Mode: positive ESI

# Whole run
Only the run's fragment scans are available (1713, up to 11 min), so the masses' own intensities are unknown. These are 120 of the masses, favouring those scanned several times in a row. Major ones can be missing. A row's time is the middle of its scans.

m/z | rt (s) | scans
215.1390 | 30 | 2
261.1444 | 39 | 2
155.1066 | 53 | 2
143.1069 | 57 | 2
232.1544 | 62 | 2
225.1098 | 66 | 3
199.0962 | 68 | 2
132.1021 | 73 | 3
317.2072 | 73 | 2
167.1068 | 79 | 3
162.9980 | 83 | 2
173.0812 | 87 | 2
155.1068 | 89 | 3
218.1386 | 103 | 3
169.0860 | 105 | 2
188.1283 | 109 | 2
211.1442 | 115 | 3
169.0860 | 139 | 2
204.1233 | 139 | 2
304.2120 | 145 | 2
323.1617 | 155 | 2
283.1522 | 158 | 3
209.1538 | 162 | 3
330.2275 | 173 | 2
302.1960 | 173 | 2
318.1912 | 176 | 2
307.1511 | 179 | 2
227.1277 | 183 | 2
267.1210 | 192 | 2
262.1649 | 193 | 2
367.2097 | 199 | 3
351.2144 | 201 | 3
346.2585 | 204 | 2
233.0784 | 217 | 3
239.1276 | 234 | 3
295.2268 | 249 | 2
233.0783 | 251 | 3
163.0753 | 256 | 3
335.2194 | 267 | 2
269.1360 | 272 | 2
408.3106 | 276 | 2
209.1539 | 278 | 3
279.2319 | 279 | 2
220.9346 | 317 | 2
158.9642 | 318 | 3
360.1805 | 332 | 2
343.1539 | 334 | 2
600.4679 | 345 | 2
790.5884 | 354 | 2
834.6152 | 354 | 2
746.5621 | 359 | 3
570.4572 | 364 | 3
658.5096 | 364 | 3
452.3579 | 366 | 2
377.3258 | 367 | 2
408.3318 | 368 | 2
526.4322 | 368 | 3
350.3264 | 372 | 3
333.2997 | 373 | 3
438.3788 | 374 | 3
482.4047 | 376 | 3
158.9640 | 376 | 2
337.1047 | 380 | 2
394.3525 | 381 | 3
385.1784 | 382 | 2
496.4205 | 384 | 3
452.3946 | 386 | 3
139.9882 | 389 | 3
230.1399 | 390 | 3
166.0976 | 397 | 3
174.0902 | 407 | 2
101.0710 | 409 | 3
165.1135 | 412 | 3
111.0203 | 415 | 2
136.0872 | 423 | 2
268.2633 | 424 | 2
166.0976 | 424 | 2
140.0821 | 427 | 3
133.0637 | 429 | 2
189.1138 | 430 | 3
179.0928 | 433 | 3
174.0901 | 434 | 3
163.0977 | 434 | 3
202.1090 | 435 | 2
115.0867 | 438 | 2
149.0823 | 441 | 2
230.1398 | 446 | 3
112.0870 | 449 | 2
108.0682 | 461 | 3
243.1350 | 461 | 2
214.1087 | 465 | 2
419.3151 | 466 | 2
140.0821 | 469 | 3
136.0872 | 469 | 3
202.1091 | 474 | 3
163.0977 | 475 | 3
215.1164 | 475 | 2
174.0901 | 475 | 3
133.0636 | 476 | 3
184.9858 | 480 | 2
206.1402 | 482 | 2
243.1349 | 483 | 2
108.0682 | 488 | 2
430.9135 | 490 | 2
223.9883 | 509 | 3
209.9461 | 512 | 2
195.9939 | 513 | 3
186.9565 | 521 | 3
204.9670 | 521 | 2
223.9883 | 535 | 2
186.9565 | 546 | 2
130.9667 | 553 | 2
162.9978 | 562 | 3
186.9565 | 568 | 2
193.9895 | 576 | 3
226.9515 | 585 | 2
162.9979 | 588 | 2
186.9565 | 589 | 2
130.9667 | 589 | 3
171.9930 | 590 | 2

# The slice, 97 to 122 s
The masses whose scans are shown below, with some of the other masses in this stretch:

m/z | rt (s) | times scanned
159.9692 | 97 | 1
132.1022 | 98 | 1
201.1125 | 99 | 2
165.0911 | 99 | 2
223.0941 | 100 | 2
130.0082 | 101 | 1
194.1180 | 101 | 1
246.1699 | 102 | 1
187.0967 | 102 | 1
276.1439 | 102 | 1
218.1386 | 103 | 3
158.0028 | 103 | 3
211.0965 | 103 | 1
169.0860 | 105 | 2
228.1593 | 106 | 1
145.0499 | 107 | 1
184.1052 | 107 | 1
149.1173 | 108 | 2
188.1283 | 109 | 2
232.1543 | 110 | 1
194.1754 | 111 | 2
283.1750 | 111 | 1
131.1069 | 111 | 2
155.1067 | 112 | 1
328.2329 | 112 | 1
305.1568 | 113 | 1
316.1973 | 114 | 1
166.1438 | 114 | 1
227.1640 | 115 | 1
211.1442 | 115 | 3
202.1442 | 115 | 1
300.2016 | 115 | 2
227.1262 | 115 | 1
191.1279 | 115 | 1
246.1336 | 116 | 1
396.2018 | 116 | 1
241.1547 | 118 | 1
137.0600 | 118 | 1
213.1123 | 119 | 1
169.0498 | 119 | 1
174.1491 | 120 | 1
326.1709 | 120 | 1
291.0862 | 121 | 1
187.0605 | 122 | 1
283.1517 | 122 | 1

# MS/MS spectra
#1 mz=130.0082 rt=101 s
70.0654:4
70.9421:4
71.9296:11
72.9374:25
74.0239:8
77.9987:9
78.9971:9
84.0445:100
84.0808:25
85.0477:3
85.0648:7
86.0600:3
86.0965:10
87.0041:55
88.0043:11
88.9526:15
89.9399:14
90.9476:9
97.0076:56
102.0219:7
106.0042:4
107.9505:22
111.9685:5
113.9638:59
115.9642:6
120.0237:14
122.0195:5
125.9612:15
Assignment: No annotation.

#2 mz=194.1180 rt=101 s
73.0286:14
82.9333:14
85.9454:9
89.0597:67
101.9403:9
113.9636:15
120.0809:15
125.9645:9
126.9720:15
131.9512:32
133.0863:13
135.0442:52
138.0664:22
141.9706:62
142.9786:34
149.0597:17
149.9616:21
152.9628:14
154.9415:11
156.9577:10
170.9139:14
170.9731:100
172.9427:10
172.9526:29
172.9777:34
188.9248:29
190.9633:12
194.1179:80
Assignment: Ion formula probably C11H16NO2+. A better scan would help confirm this. Some main peaks are unassigned, so the spectrum may be mixed.

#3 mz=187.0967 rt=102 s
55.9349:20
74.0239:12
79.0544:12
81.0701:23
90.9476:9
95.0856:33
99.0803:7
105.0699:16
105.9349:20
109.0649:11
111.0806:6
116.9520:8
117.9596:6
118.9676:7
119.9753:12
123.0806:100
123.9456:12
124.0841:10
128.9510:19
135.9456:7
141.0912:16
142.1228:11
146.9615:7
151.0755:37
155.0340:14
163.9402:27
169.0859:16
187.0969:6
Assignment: C9H15O4+; most likely C9H14O4 as [M+H]+. No structure assigned.
Peak assignments: m/z 79.0544 C6H7+ | m/z 81.0701 C6H9+ | m/z 95.0856 C7H11+ loss of C2H4O4 | m/z 99.0803 C6H11O+ loss of C3H4O3 | m/z 105.0699 C8H9+ | m/z 109.0649 C7H9O+ loss of C2H6O3 | m/z 111.0806 C7H11O+ loss of C2H4O3 | m/z 123.0806 C8H11O+ loss of CH2O2 + H2O | m/z 141.0912 C8H13O2+ loss of CH2O2 | m/z 151.0755 C9H11O2+ loss of 2 H2O | m/z 169.0859 C9H13O3+ loss of H2O | m/z 187.0969 C9H15O4+ precursor

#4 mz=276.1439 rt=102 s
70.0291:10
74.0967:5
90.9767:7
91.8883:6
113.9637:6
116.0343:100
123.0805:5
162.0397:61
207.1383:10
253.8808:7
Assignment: Ion formula probably C12H22NO6+. A better scan would help confirm this.
Peak assignments: m/z 70.0291 C3H4NO+ | m/z 74.0967 C4H12N+ | m/z 116.0343 C4H6NO3+ | m/z 123.0805 C8H11O+ | m/z 162.0397 C5H8NO5+

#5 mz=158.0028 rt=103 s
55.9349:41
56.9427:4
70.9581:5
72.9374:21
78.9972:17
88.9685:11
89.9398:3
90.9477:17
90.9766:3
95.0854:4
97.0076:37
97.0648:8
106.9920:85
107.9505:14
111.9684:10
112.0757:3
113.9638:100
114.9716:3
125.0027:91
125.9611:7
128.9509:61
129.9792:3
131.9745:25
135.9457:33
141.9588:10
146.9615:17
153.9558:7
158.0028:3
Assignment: Probably not a sample metabolite as such: iron adduct ion, FeC5H10O2+.

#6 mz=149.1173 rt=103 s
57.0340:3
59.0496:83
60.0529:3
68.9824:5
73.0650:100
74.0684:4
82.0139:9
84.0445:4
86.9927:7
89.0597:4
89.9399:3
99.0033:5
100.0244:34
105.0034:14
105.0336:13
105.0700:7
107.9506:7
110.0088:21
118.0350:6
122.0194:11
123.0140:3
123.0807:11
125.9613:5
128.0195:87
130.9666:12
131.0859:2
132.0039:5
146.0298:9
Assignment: C7H17O3+; most likely C7H16O3 as [M+H]+. No structure assigned. Some main peaks are unassigned, so the spectrum may be mixed.

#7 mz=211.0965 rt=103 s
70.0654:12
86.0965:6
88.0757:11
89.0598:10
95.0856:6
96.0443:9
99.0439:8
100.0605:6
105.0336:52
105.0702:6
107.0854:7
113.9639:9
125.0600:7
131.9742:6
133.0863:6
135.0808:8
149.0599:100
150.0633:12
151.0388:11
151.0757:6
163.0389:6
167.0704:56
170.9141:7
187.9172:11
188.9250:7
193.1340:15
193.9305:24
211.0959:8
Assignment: Low-mass fragments fit 151.0757 C9H11O2+, 135.0808 C9H11O+, 133.0863 C6H13O3+, 125.0600 C7H9O2+, 107.0854 C8H11+, 105.0702 C8H9+, 99.0439 C5H7O2+, 95.0856 C7H11+, 89.0598 C4H9O2+, 88.0757 C4H10NO+, 70.0654 C4H8N+.

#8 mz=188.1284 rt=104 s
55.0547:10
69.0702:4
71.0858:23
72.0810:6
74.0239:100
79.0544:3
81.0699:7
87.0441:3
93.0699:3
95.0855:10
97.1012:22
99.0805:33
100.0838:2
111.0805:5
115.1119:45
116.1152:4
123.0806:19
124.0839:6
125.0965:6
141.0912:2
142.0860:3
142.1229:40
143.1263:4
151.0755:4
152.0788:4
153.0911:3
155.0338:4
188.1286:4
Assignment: Tentatively 2-amino-4-oxononanoic acid, CCCCCC(=O)CC(N)C(=O)O (C9H17NO3, [M+H]+). Class: Carboxylic acids and derivatives.
Ranked candidates for C9H17NO3 [M+H]+: 2-amino-4-oxononanoic acid, CCCCCC(=O)CC(N)C(=O)O (0.70) | other (0.30)
Peak assignments: m/z 55.0547 C4H7+ | m/z 69.0702 C5H9+ | m/z 71.0858 C5H11+ | m/z 72.0810 C4H10N+ | m/z 74.0239 C2H4NO2+ | m/z 81.0699 C6H9+ | m/z 95.0855 C7H11+ loss of C2H7NO3 | m/z 97.1012 C7H13+ loss of C2H5NO3 | m/z 99.0805 C6H11O+ loss of C3H7NO2 | m/z 111.0805 C7H11O+ loss of C2H7NO2 | m/z 115.1119 C7H15O+ loss of C2H3NO2 | m/z 123.0806 C8H11O+ | m/z 125.0965 C8H13O+ loss of CH5NO2 | m/z 142.1229 C8H16NO+ loss of CH2O2 | m/z 188.1286 C9H18NO3+ precursor

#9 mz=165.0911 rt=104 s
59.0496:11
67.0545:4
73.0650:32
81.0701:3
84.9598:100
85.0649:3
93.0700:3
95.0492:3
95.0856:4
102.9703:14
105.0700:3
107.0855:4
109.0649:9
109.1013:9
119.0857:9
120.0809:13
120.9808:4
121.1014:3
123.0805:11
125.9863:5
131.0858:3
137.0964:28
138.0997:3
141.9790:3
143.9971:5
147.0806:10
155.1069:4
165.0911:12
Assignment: Mass differences fit H2O to 147.0806, CO to 137.0964, C2H2O to 123.0805. Low-mass fragments fit 137.0964 C9H13O+, 123.0805 C8H11O+, 120.0809 C8H10N+, 119.0857 C9H11+, 109.1013 C8H13+, 109.0649 C7H9O+, 73.0650 C4H9O+, 59.0496 C3H7O+.

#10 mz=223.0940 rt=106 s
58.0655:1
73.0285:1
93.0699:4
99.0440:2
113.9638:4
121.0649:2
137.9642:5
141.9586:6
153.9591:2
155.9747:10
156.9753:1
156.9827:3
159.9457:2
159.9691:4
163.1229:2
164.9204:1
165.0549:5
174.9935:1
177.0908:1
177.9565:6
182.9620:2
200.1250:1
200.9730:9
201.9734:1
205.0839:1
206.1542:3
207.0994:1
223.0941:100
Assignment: Ion formula C10H16NaO4+; adduct and structure open. Another ion of the same compound would help confirm this.

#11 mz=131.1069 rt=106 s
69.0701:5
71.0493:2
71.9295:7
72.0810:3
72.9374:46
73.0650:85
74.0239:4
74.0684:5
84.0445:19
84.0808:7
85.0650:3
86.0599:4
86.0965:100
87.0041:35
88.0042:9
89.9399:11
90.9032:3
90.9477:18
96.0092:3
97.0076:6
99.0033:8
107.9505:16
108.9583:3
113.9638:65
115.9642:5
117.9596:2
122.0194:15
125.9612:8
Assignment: Low-mass fragments fit 86.0965 C5H12N+, 84.0808 C5H10N+, 73.0650 C4H9O+. Commonly read as 86.0965 (leucine or isoleucine immonium), though other structures fit.

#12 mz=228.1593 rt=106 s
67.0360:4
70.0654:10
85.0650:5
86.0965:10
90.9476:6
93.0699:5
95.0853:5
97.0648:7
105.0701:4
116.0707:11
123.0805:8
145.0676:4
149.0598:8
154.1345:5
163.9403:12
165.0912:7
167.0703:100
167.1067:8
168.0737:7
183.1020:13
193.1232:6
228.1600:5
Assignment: C12H22NO3+; most likely C12H18O3 as [M+NH4]+. No structure assigned. Some main peaks are unassigned, so the spectrum may be mixed.

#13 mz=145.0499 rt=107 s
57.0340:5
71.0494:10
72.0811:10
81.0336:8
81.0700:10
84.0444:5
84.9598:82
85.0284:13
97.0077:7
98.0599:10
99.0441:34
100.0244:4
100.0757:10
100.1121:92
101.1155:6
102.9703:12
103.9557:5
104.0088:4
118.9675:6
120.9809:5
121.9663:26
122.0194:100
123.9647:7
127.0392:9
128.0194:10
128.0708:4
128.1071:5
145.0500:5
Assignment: Ion formula C6H9O4+; adduct and structure open. Some main peaks are unassigned, so the spectrum may be mixed.

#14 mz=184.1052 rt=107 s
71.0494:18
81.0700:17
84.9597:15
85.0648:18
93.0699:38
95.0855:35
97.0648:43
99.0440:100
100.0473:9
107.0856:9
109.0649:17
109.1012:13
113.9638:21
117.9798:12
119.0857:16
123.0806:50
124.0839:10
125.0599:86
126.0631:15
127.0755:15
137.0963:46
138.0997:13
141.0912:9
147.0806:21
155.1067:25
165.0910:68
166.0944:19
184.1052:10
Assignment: C10H15O3+; most likely C10H14O3 as [M+H]+. No structure assigned. What was isolated is the M+1 isotope of that ion.

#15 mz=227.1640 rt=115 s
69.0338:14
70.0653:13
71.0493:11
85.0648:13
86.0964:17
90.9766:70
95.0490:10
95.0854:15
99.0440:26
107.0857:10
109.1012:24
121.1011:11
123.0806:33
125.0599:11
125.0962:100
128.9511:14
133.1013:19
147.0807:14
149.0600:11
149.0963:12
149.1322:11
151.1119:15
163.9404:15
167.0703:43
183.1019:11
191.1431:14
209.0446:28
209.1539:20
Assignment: Mass differences fit H2O to 209.1539, 2 H2O to 191.1431. Low-mass fragments fit 151.1119 C10H15O+, 149.1322 C11H17+, 125.0962 C8H13O+, 125.0599 C7H9O2+, 123.0806 C8H11O+, 121.1011 C9H13+, 109.1012 C8H13+, 107.0857 C8H11+, 99.0440 C5H7O2+, 95.0854 C7H11+, 95.0490 C6H7O+, 85.0648 C5H9O+, 71.0493 C4H7O+, 69.0338 C4H5O+.

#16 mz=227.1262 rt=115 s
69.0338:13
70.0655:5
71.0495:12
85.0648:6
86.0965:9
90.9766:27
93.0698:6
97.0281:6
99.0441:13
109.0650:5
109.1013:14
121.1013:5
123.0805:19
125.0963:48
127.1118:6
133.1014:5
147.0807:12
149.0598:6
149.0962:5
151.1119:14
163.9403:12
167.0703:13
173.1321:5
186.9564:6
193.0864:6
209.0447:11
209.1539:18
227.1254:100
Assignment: Low-mass fragments fit 173.1321 C13H17+, 151.1119 C10H15O+, 149.0962 C10H13O+, 133.1014 C10H13+, 127.1118 C8H15O+, 125.0963 C8H13O+, 123.0805 C8H11O+, 121.1013 C9H13+, 109.1013 C8H13+, 109.0650 C7H9O+, 99.0441 C5H7O2+, 97.0281 C5H5O2+, 93.0698 C7H9+, 86.0965 C5H12N+, 85.0648 C5H9O+, 71.0495 C4H7O+, 70.0655 C4H8N+, 69.0338 C4H5O+. Commonly read as 86.0965 (leucine or isoleucine immonium), though other structures fit.

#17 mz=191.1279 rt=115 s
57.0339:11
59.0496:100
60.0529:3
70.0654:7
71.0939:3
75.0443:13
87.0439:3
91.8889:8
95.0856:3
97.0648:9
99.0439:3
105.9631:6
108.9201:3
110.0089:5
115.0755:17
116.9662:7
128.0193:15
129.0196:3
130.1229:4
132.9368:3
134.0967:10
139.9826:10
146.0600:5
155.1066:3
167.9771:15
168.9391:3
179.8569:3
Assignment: C9H19O4+; most likely C9H18O4 as [M+H]+. No structure assigned.
Peak assignments: m/z 57.0339 C3H5O+ | m/z 59.0496 C3H7O+ | m/z 75.0443 C3H7O2+ | m/z 97.0648 C6H9O+ | m/z 115.0755 C6H11O2+ loss of C3H8O2

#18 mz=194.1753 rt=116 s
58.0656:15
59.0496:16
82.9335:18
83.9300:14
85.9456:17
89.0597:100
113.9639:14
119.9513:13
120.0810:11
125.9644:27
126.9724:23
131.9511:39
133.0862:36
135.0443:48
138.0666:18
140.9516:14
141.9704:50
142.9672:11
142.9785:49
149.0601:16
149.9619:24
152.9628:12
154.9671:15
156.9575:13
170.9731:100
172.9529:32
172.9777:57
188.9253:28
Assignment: Ion formula probably C9H24NO3+. The call may need more than this one scan. Some main peaks are unassigned, so the spectrum may be mixed.

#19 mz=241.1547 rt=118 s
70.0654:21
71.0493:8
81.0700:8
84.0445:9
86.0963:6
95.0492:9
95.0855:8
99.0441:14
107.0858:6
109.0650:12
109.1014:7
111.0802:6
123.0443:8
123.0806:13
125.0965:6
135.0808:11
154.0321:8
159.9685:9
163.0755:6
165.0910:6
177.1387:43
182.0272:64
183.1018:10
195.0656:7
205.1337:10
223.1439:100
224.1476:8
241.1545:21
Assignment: C12H21N2O3+; most likely C12H20N2O3 as [M+H]+. No structure assigned.
Peak assignments: m/z 70.0654 C4H8N+ | m/z 71.0493 C4H7O+ | m/z 81.0700 C6H9+ | m/z 84.0445 C4H6NO+ | m/z 86.0963 C5H12N+ | m/z 95.0492 C6H7O+ | m/z 95.0855 C7H11+ | m/z 99.0441 C5H7O2+ | m/z 107.0858 C8H11+ | m/z 109.0650 C7H9O+ | m/z 109.1014 C8H13+ | m/z 111.0802 C7H11O+ | m/z 123.0443 C7H7O2+ | m/z 123.0806 C8H11O+ | m/z 125.0965 C8H13O+ | m/z 135.0808 C9H11O+ | m/z 163.0755 C10H11O2+ | m/z 165.0910 C10H13O2+ loss of C2H8N2O | m/z 177.1387 C11H17N2+ loss of CH2O2 + H2O | m/z 183.1018 C10H15O3+ loss of C2H6N2 | m/z 205.1337 C12H17N2O+ loss of 2 H2O | m/z 223.1439 C12H19N2O2+ loss of H2O | m/z 241.1545 C12H21N2O3+ precursor

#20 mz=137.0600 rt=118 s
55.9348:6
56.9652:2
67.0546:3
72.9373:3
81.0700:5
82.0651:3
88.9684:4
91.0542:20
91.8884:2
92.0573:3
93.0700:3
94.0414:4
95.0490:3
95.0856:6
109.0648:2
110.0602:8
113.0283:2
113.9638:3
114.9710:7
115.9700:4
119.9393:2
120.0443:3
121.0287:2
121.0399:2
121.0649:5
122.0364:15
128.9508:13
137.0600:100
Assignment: Ion formula C8H9O2+; adduct and structure open. A better scan would help confirm this.

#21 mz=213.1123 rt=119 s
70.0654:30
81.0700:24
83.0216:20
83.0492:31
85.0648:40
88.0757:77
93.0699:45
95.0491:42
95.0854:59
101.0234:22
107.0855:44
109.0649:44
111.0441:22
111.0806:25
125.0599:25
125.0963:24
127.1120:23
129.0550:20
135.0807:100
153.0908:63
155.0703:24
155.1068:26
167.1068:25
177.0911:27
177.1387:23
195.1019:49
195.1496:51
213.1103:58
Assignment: Mass differences fit H2O to 195.1019, 2 H2O to 177.0911, CH2O2 to 167.1068, C2H4O2 to 153.0908. Low-mass fragments fit 167.1068 C10H15O2+, 155.1068 C9H15O2+, 155.0703 C8H11O3+, 135.0807 C9H11O+, 129.0550 C6H9O3+, 127.1120 C8H15O+, 125.0963 C8H13O+, 125.0599 C7H9O2+, 111.0806 C7H11O+, 111.0441 C6H7O2+, 109.0649 C7H9O+, 107.0855 C8H11+, 101.0234 C4H5O3+, 95.0854 C7H11+, 95.0491 C6H7O+, 93.0699 C7H9+, 88.0757 C4H10NO+, 85.0648 C5H9O+, 83.0492 C5H7O+, 81.0700 C6H9+, 70.0654 C4H8N+. Commonly read as 70.0654 (proline immonium), though other structures fit.

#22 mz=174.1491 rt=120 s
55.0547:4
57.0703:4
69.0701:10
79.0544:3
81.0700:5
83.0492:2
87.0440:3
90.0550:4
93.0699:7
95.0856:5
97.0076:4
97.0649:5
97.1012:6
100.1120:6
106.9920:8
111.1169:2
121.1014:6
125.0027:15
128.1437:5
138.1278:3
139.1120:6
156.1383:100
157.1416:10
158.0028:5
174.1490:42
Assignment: Tentatively 9-aminononanoic acid, NCCCCCCCCC(=O)O (C9H19NO2, [M+H]+).
Ranked candidates for C9H19NO2 [M+H]+: 9-aminononanoic acid, NCCCCCCCCC(=O)O (0.65) | other (0.35)
Peak assignments: m/z 69.0701 C5H9+ | m/z 81.0700 C6H9+ | m/z 93.0699 C7H9+ | m/z 95.0856 C7H11+ | m/z 97.0649 C6H9O+ | m/z 97.1012 C7H13+ loss of C2H7NO2 | m/z 100.1120 C6H14N+ loss of C3H6O2 | m/z 121.1014 C9H13+ loss of 2 H2O + NH3 | m/z 128.1437 C8H18N+ loss of CH2O2 | m/z 139.1120 C9H15O+ loss of H2O + NH3 | m/z 156.1383 C9H18NO+ loss of H2O | m/z 174.1490 C9H20NO2+ precursor

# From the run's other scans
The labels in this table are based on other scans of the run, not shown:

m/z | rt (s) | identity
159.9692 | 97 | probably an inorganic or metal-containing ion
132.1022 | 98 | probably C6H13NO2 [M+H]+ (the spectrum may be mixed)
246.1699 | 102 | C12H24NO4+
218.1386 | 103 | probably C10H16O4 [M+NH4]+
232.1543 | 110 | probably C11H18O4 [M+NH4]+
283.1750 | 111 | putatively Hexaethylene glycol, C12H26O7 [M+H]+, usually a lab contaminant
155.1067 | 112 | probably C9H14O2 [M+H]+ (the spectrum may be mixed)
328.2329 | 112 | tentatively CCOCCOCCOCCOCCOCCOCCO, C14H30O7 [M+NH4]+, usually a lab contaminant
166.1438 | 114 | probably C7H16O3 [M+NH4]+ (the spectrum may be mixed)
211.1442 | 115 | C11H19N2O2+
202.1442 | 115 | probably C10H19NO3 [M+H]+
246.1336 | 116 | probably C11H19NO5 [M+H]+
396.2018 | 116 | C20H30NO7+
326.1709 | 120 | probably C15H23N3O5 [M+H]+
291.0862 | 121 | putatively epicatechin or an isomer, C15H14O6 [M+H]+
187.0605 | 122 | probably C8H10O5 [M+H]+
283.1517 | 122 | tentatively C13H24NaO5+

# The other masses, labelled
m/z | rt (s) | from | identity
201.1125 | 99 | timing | probably [M+H]+ of the molecule that gives 218.1386 (C10H16O4)
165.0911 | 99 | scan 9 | unknown
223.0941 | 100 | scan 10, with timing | probably [M+Na]+ of the molecule that gives 218.1386 (C10H16O4)
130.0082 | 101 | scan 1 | unknown
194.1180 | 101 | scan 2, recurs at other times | tentatively C11H16NO2+ (the spectrum may be mixed) (perhaps background, or a peak's tail)
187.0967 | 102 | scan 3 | probably C9H14O4 [M+H]+
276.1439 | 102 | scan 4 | tentatively C12H22NO6+
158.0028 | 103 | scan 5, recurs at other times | probably an iron adduct ion (perhaps background, or a peak's tail)
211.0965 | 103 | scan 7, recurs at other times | unknown (perhaps background, or a peak's tail)
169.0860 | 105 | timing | probably [M+H-H2O]+ of the molecule that gives 187.0967 (C9H14O4)
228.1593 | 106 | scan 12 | probably C12H18O3 [M+NH4]+ (the spectrum may be mixed)
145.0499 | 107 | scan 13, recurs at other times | probably C6H9O4+ (the spectrum may be mixed) (perhaps background, or a peak's tail)
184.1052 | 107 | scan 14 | perhaps an isotope peak of C10H15O3+
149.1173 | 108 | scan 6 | probably C7H16O3 [M+H]+ (the spectrum may be mixed)
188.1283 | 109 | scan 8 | tentatively 2-amino-4-oxononanoic acid, C9H17NO3 [M+H]+
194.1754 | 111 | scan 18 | tentatively C9H24NO3+ (the spectrum may be mixed)
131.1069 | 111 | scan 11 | unknown
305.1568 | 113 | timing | probably [M+Na]+ of the molecule that gives 283.1750 (putatively Hexaethylene glycol), usually a lab contaminant
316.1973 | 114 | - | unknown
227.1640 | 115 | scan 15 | unknown
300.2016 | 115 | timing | probably [M+NH4]+ of the molecule that gives 283.1750 (putatively Hexaethylene glycol), usually a lab contaminant
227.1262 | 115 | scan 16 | unknown
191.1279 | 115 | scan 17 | probably C9H18O4 [M+H]+
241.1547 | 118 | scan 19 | probably C12H20N2O3 [M+H]+
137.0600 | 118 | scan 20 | probably C8H9O2+
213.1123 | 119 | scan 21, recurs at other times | unknown (perhaps background, or a peak's tail)
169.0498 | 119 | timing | probably [M+H-H2O]+ of the molecule that gives 187.0605 (C8H10O5)
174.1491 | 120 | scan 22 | tentatively 9-aminononanoic acid, C9H19NO2 [M+H]+

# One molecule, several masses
- At 102 s, 2 masses probably come from one molecule, C9H14O4: 187.0967 [M+H]+ and 169.0860 [M+H-H2O]+.
- At 103 s, 3 masses probably come from one molecule, C10H16O4: 218.1386 [M+NH4]+, 201.1125 [M+H]+ and 223.0941 [M+Na]+.
- At 111 s, 3 masses probably come from one molecule, putatively Hexaethylene glycol (C12H26O7), usually a lab contaminant: 283.1750 [M+H]+, 305.1568 [M+Na]+ and 300.2016 [M+NH4]+.
- At 122 s, 2 masses probably come from one molecule, C8H10O5: 187.0605 [M+H]+ and 169.0498 [M+H-H2O]+.